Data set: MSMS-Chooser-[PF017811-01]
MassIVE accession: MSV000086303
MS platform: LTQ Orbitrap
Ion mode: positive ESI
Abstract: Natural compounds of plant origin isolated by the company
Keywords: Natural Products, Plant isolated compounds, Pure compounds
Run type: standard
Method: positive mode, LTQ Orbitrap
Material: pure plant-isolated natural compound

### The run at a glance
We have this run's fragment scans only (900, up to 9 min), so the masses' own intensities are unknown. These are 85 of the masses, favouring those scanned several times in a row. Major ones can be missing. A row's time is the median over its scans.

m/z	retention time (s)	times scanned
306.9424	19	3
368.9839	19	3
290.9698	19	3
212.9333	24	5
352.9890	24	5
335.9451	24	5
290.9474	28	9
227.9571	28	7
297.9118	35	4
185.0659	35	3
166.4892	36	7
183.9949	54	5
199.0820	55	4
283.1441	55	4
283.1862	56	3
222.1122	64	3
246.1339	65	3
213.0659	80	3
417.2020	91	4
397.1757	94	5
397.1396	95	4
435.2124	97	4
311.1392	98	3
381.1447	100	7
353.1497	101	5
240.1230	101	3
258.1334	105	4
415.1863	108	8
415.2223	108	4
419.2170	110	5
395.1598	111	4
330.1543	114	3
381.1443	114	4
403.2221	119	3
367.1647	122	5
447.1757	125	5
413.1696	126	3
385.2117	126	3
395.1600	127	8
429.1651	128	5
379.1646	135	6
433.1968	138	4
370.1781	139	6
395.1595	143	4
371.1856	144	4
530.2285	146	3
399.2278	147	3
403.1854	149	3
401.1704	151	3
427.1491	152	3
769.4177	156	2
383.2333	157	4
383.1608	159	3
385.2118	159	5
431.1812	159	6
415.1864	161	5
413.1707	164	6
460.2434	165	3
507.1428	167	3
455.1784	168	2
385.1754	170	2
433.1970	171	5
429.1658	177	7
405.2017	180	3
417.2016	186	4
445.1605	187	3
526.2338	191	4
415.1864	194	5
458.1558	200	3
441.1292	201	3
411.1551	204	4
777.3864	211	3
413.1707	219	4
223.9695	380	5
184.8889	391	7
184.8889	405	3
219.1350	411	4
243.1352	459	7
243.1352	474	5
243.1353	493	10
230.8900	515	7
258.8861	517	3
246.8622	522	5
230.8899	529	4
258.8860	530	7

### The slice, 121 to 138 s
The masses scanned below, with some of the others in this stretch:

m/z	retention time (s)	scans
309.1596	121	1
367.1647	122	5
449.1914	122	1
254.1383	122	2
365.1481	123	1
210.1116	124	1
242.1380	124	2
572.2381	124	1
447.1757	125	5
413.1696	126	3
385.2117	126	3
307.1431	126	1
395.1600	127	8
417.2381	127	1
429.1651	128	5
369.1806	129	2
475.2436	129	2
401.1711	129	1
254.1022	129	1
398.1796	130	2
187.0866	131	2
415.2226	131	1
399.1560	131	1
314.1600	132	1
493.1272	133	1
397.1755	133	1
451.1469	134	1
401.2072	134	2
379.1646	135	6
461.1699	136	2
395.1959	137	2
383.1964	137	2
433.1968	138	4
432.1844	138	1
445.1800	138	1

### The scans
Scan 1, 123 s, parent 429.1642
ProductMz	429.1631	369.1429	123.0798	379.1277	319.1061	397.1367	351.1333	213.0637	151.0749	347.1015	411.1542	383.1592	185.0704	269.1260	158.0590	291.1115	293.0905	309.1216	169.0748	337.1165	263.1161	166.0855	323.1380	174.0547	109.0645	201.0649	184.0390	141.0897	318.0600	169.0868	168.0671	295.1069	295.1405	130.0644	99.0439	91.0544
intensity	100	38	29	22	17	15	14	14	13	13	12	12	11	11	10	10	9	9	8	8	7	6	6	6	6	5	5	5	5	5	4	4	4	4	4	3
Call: Ion formula probably C22H25N2O7+. This scan alone may not settle the call. Confidence 0.81.
Assigned peaks: m/z 91.0544 C7H7+ | m/z 99.0439 C5H7O2+ | m/z 109.0645 C7H9O+ | m/z 123.0798 C8H11O+ | m/z 130.0644 C9H8N+ | m/z 151.0749 C9H11O2+ | m/z 158.0590 C10H8NO+ | m/z 166.0855 C9H12NO2+ | m/z 168.0671 C11H8N2+• | m/z 169.0868 C9H13O3+ | m/z 174.0547 C10H8NO2+ | m/z 184.0390 C11H6NO2+ | m/z 185.0704 C11H9N2O+ | m/z 201.0649 C11H9N2O2+ | m/z 213.0637 C9H11NO5+• | m/z 263.1161 C14H17NO4+• | m/z 269.1260 C13H19NO5+• | m/z 291.1115 C18H15N2O2+ | m/z 293.0905 C17H13N2O3+ | m/z 295.1069 C17H15N2O3+ | m/z 295.1405 C15H21NO5+• | m/z 309.1216 C15H19NO6+• | m/z 318.0600 C15H12NO7+ | m/z 319.1061 C19H15N2O3+ | m/z 323.1380 C19H19N2O3+ | m/z 337.1165 C19H17N2O4+ (C3H8O3 lost) | m/z 347.1015 C20H15N2O4+ | m/z 351.1333 C20H19N2O4+ (C2H6O3 lost) | m/z 369.1429 C20H21N2O5+ (C2H4O2 lost) | m/z 379.1277 C21H19N2O5+ | m/z 383.1592 C21H23N2O5+ (CH2O2 lost) | m/z 411.1542 C22H23N2O6+ (H2O lost) | m/z 429.1631 precursor

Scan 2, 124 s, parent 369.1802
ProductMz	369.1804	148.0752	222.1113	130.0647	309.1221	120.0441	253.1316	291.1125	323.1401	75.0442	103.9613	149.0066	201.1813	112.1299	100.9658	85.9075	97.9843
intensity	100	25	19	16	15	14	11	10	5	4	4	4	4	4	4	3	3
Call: Ion formula probably C21H25N2O4+. Confidence 0.70.
Assigned peaks: m/z 75.0442 C3H7O2+ | m/z 120.0441 C7H6NO+ | m/z 130.0647 C9H8N+ | m/z 148.0752 C9H10NO+ | m/z 222.1113 C12H16NO3+ | m/z 253.1316 C13H19NO4+• | m/z 291.1125 C18H15N2O2+ | m/z 309.1221 C18H17N2O3+ (C3H8O lost) | m/z 323.1401 C19H19N2O3+ (C2H6O lost) | m/z 369.1804 precursor

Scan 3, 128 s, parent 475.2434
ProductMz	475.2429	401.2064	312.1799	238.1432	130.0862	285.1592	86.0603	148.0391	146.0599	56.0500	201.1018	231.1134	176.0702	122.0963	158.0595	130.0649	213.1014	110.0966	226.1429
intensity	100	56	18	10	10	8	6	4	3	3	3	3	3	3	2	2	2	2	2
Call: Fragments with one fitting formula: 130.0862 C6H12NO2+, 86.0603 C4H8NO+, 56.0500 C3H6N+. Ranked ion formulas (unconfirmed): C25H35N2O7+, score 0.34. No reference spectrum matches.

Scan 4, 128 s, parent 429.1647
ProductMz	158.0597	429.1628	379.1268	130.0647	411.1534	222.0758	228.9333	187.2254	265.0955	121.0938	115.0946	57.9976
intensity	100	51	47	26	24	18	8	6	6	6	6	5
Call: Ion formula probably C22H25N2O7+. This scan alone may not settle the call. Confidence 0.90.
Assigned peaks: m/z 130.0647 C9H8N+ | m/z 158.0597 C10H8NO+ | m/z 222.0758 C11H12NO4+ | m/z 379.1268 C21H19N2O5+ | m/z 411.1534 C22H23N2O6+ (H2O lost) | m/z 429.1628 precursor

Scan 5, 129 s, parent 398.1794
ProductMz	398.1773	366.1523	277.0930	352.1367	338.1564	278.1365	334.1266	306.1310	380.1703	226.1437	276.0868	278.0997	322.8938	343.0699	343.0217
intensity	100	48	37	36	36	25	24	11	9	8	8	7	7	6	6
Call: Composition C22H25N2O5+; not identified further. What was isolated is the M+1 isotope of that ion.

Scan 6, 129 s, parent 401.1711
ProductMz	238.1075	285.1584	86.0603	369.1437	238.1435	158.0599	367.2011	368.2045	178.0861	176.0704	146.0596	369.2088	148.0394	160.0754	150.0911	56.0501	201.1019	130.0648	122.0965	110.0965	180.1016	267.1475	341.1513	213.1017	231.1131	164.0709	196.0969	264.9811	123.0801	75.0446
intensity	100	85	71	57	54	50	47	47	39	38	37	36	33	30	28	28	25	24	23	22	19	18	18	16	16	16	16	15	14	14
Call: Likely formula C21H24N2O6 ([M+H]+, ion C21H25N2O6+). Confidence 0.72.
Assigned peaks: m/z 56.0501 C3H6N+ | m/z 75.0446 C3H7O2+ | m/z 86.0603 C4H8NO+ | m/z 110.0965 C7H12N+ | m/z 122.0965 C8H12N+ | m/z 123.0801 C8H11O+ | m/z 130.0648 C9H8N+ | m/z 146.0596 C9H8NO+ | m/z 148.0394 C8H6NO2+ | m/z 150.0911 C9H12NO+ | m/z 158.0599 C10H8NO+ | m/z 160.0754 C10H10NO+ | m/z 164.0709 C9H10NO2+ | m/z 176.0704 C10H10NO2+ | m/z 178.0861 C10H12NO2+ | m/z 180.1016 C10H14NO2+ | m/z 196.0969 C10H14NO3+ | m/z 201.1019 C12H13N2O+ | m/z 213.1017 C13H13N2O+ | m/z 231.1131 C13H15N2O2+ | m/z 238.1075 C12H16NO4+ | m/z 238.1435 C13H20NO3+ | m/z 267.1475 C14H21NO4+• | m/z 285.1584 C17H21N2O2+ | m/z 369.1437 C20H21N2O5+ (CH4O lost)

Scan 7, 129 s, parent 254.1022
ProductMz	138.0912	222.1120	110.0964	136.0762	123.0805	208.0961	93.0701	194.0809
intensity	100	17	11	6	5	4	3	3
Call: Likely formula C12H15NO5 ([M+H]+, ion C12H16NO5+). Confidence 0.83.
Assigned peaks: m/z 110.0964 C7H12N+ | m/z 123.0805 C8H11O+ | m/z 136.0762 C8H10NO+ | m/z 138.0912 C8H12NO+ | m/z 208.0961 C11H14NO3+ (CH2O2 lost)

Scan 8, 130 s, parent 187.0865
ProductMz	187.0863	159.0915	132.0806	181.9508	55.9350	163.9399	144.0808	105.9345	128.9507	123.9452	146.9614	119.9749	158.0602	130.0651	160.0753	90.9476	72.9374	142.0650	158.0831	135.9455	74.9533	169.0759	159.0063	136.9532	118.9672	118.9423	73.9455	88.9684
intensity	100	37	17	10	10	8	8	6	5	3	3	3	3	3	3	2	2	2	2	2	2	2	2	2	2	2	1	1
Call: Likely formula C11H10N2O ([M+H]+, ion C11H11N2O+). Confidence 0.92.
Assigned peaks: m/z 130.0651 C9H8N+ (C2H3NO lost) | m/z 132.0806 C9H10N+ (C2HNO lost) | m/z 142.0650 C10H8N+ (CH3NO lost) | m/z 144.0808 C10H10N+ (HNCO lost) | m/z 158.0602 C10H8NO+ (CH3N lost) | m/z 159.0915 C10H11N2+ (CO lost) | m/z 160.0753 C10H10NO+ (HCN lost) | m/z 169.0759 C11H9N2+ (H2O lost) | m/z 187.0863 precursor

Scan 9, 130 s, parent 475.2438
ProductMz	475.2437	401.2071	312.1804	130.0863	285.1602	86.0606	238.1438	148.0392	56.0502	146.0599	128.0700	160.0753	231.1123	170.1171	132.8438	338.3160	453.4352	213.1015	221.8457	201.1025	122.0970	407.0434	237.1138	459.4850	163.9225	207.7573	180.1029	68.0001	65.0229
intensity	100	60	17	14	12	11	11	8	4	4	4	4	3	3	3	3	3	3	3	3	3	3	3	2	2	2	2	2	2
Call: Fragments with one fitting formula: 130.0863 C6H12NO2+, 86.0606 C4H8NO+, 56.0502 C3H6N+. Ranked ion formulas (unconfirmed): C25H35N2O7+, score 0.23. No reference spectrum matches.

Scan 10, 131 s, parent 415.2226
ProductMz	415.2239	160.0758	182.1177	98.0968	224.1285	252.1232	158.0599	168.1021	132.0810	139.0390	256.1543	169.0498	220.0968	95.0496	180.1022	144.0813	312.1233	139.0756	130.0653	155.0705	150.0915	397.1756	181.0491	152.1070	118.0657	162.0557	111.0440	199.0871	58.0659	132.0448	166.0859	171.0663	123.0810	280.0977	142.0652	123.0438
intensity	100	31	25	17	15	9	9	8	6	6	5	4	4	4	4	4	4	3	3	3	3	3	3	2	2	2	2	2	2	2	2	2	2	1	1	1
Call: Likely formula C23H30N2O5 ([M+H]+, ion C23H31N2O5+). Confidence 0.72. Likely class: Indoles and derivatives.
Assigned peaks: m/z 58.0659 C3H8N+ | m/z 95.0496 C6H7O+ | m/z 98.0968 C6H12N+ | m/z 111.0440 C6H7O2+ | m/z 118.0657 C8H8N+ | m/z 123.0438 C7H7O2+ | m/z 123.0810 C8H11O+ | m/z 130.0653 C9H8N+ | m/z 132.0448 C8H6NO+ | m/z 132.0810 C9H10N+ | m/z 139.0390 C7H7O3+ | m/z 139.0756 C8H11O2+ | m/z 142.0652 C10H8N+ | m/z 144.0813 C10H10N+ | m/z 150.0915 C9H12NO+ | m/z 152.1070 C9H14NO+ | m/z 155.0705 C8H11O3+ | m/z 158.0599 C10H8NO+ | m/z 160.0758 C10H10NO+ | m/z 162.0557 C9H8NO2+ | m/z 166.0859 C9H12NO2+ | m/z 168.1021 C9H14NO2+ | m/z 169.0498 C8H9O4+ | m/z 180.1022 C10H14NO2+ | m/z 181.0491 C9H9O4+ | m/z 182.1177 C10H16NO2+ | m/z 199.0871 C12H11N2O+ | m/z 220.0968 C12H14NO3+ | m/z 224.1285 C12H18NO3+ | m/z 252.1232 C13H18NO4+ | m/z 256.1543 C13H22NO4+ | m/z 312.1233 C18H18NO4+ | m/z 415.2239 precursor

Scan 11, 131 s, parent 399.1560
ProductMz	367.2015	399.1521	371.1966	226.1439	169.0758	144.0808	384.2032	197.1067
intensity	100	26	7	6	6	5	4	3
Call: Ion formula probably C21H23N2O6+. This scan alone may not settle the call.

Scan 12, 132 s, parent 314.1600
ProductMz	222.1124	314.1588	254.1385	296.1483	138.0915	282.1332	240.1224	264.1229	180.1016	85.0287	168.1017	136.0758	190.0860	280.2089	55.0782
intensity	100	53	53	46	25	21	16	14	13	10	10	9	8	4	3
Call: Composition C15H24NO6+; not identified further. Confidence 0.95.
Assigned peaks: m/z 85.0287 C4H5O2+ | m/z 136.0758 C8H10NO+ | m/z 138.0915 C8H12NO+ | m/z 168.1017 C9H14NO2+ | m/z 180.1016 C10H14NO2+ | m/z 222.1124 C12H16NO3+ (C3H8O3 lost) | m/z 240.1224 C12H18NO4+ (C3H6O2 lost) | m/z 254.1385 C13H20NO4+ (C2H4O2 lost) | m/z 264.1229 C14H18NO4+ | m/z 282.1332 C14H20NO5+ (CH4O lost) | m/z 296.1483 C15H22NO5+ (H2O lost) | m/z 314.1588 precursor
Structure candidates for C15H23NO6 [M+H]+, most likely first: dimethyl (2S,7R)-2-acetamido-7-(2-oxopropyl)oct-4-enedioate, COC(=O)C(CC=CCC(NC(C)=O)C(=O)OC)CC(C)=O, p=0.19 | not listed, p=0.81

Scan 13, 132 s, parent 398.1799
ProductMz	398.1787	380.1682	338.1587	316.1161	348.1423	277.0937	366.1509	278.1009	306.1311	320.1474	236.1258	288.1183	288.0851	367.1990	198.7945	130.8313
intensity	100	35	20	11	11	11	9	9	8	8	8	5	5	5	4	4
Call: Composition C22H25N2O5+; not identified further. What was isolated is the M+1 isotope of that ion.

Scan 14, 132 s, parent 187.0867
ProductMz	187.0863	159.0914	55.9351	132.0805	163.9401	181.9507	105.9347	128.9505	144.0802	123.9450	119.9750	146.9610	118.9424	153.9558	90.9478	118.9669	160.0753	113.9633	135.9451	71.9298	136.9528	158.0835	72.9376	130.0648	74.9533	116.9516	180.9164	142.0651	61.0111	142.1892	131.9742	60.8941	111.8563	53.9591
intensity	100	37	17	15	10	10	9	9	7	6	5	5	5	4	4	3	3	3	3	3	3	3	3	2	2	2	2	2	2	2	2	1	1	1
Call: Likely formula C11H10N2O ([M+H]+, ion C11H11N2O+).

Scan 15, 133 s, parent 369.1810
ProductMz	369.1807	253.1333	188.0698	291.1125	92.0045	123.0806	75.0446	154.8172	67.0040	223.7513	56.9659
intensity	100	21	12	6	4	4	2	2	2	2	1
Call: Composition C21H25N2O4+; not identified further. Confidence 0.94.
Assigned peaks: m/z 75.0446 C3H7O2+ | m/z 123.0806 C8H11O+ | m/z 188.0698 C11H10NO2+ | m/z 253.1333 C16H17N2O+ | m/z 291.1125 C18H15N2O2+ | m/z 369.1807 precursor

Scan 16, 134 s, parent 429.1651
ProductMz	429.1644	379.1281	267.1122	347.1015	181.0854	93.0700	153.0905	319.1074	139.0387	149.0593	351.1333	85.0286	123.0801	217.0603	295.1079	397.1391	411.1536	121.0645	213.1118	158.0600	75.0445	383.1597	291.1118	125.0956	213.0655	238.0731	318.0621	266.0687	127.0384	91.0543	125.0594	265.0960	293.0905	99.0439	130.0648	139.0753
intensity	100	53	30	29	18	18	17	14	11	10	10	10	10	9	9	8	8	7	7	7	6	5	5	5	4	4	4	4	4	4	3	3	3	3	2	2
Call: Composition C22H25N2O7+; not identified further. Confidence 0.93.
Assigned peaks: m/z 75.0445 C3H7O2+ | m/z 85.0286 C4H5O2+ | m/z 91.0543 C7H7+ | m/z 93.0700 C7H9+ | m/z 99.0439 C5H7O2+ | m/z 121.0645 C8H9O+ | m/z 123.0801 C8H11O+ | m/z 125.0594 C7H9O2+ | m/z 125.0956 C8H13O+ | m/z 127.0384 C6H7O3+ | m/z 130.0648 C9H8N+ | m/z 139.0387 C7H7O3+ | m/z 139.0753 C8H11O2+ | m/z 149.0593 C9H9O2+ | m/z 153.0905 C9H13O2+ | m/z 158.0600 C10H8NO+ | m/z 181.0854 C10H13O3+ | m/z 213.0655 C12H9N2O2+ | m/z 213.1118 C11H17O4+ | m/z 217.0603 C11H9N2O3+ | m/z 265.0960 C16H13N2O2+ | m/z 267.1122 C16H15N2O2+ | m/z 291.1118 C18H15N2O2+ | m/z 293.0905 C17H13N2O3+ | m/z 295.1079 C17H15N2O3+ | m/z 318.0621 C15H12NO7+ | m/z 319.1074 C19H15N2O3+ | m/z 347.1015 C20H15N2O4+ | m/z 351.1333 C20H19N2O4+ (C2H6O3 lost) | m/z 379.1281 C21H19N2O5+ | m/z 383.1597 C21H23N2O5+ (CH2O2 lost) | m/z 397.1391 C21H21N2O6+ (CH4O lost) | m/z 411.1536 C22H23N2O6+ (H2O lost) | m/z 429.1644 precursor

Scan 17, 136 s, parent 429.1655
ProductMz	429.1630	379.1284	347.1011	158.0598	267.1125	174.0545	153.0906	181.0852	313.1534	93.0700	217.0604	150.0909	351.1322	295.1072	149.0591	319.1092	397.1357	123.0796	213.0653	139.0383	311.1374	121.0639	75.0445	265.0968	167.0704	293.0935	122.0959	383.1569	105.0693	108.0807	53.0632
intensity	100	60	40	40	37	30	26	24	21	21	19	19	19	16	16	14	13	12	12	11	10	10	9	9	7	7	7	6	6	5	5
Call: Composition C22H25N2O7+; not identified further. Confidence 0.93.
Assigned peaks: m/z 75.0445 C3H7O2+ | m/z 93.0700 C7H9+ | m/z 105.0693 C8H9+ | m/z 108.0807 C7H10N+ | m/z 121.0639 C8H9O+ | m/z 122.0959 C8H12N+ | m/z 123.0796 C8H11O+ | m/z 139.0383 C7H7O3+ | m/z 149.0591 C9H9O2+ | m/z 150.0909 C9H12NO+ | m/z 153.0906 C9H13O2+ | m/z 158.0598 C10H8NO+ | m/z 167.0704 C9H11O3+ | m/z 174.0545 C10H8NO2+ | m/z 181.0852 C10H13O3+ | m/z 213.0653 C12H9N2O2+ | m/z 217.0604 C11H9N2O3+ | m/z 265.0968 C16H13N2O2+ | m/z 267.1125 C16H15N2O2+ | m/z 295.1072 C17H15N2O3+ | m/z 311.1374 C18H19N2O3+ | m/z 313.1534 C18H21N2O3+ | m/z 319.1092 C19H15N2O3+ | m/z 347.1011 C20H15N2O4+ | m/z 351.1322 C20H19N2O4+ (C2H6O3 lost) | m/z 379.1284 C21H19N2O5+ | m/z 429.1630 precursor

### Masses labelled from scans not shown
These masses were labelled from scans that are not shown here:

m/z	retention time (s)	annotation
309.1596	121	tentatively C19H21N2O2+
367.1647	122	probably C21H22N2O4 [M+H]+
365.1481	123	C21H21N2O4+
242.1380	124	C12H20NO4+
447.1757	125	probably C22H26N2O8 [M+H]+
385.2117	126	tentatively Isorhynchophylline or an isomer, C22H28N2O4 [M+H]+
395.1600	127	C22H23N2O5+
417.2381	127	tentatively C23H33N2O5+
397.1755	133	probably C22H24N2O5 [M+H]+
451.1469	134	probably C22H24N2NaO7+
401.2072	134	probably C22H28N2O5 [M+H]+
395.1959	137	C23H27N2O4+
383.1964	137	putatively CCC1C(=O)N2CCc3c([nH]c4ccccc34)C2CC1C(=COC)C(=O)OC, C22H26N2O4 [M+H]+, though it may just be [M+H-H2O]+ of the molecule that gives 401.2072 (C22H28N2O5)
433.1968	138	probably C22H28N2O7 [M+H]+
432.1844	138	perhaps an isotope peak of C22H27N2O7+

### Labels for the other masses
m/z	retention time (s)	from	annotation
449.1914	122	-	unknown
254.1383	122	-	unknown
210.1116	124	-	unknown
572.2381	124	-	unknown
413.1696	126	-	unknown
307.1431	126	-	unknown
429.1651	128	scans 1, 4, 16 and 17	tentatively C22H25N2O7+
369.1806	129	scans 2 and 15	tentatively C21H25N2O4+
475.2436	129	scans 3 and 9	unknown
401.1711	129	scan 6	probably C21H24N2O6 [M+H]+
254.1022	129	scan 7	probably C12H15NO5 [M+H]+
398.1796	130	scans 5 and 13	perhaps an isotope peak of C22H25N2O5+
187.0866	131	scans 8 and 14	probably C11H10N2O [M+H]+
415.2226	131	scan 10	probably C23H30N2O5 [M+H]+
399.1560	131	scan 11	tentatively C21H23N2O6+
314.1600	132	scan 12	C15H24NO6+
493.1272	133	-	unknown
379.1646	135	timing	probably [M+H-H2O]+ of the molecule that gives 397.1755 (C22H24N2O5)
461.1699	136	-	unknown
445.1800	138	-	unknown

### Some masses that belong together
- At 133 s, 2 masses probably come from one molecule, C22H24N2O5: 397.1755 [M+H]+ and 379.1646 [M+H-H2O]+.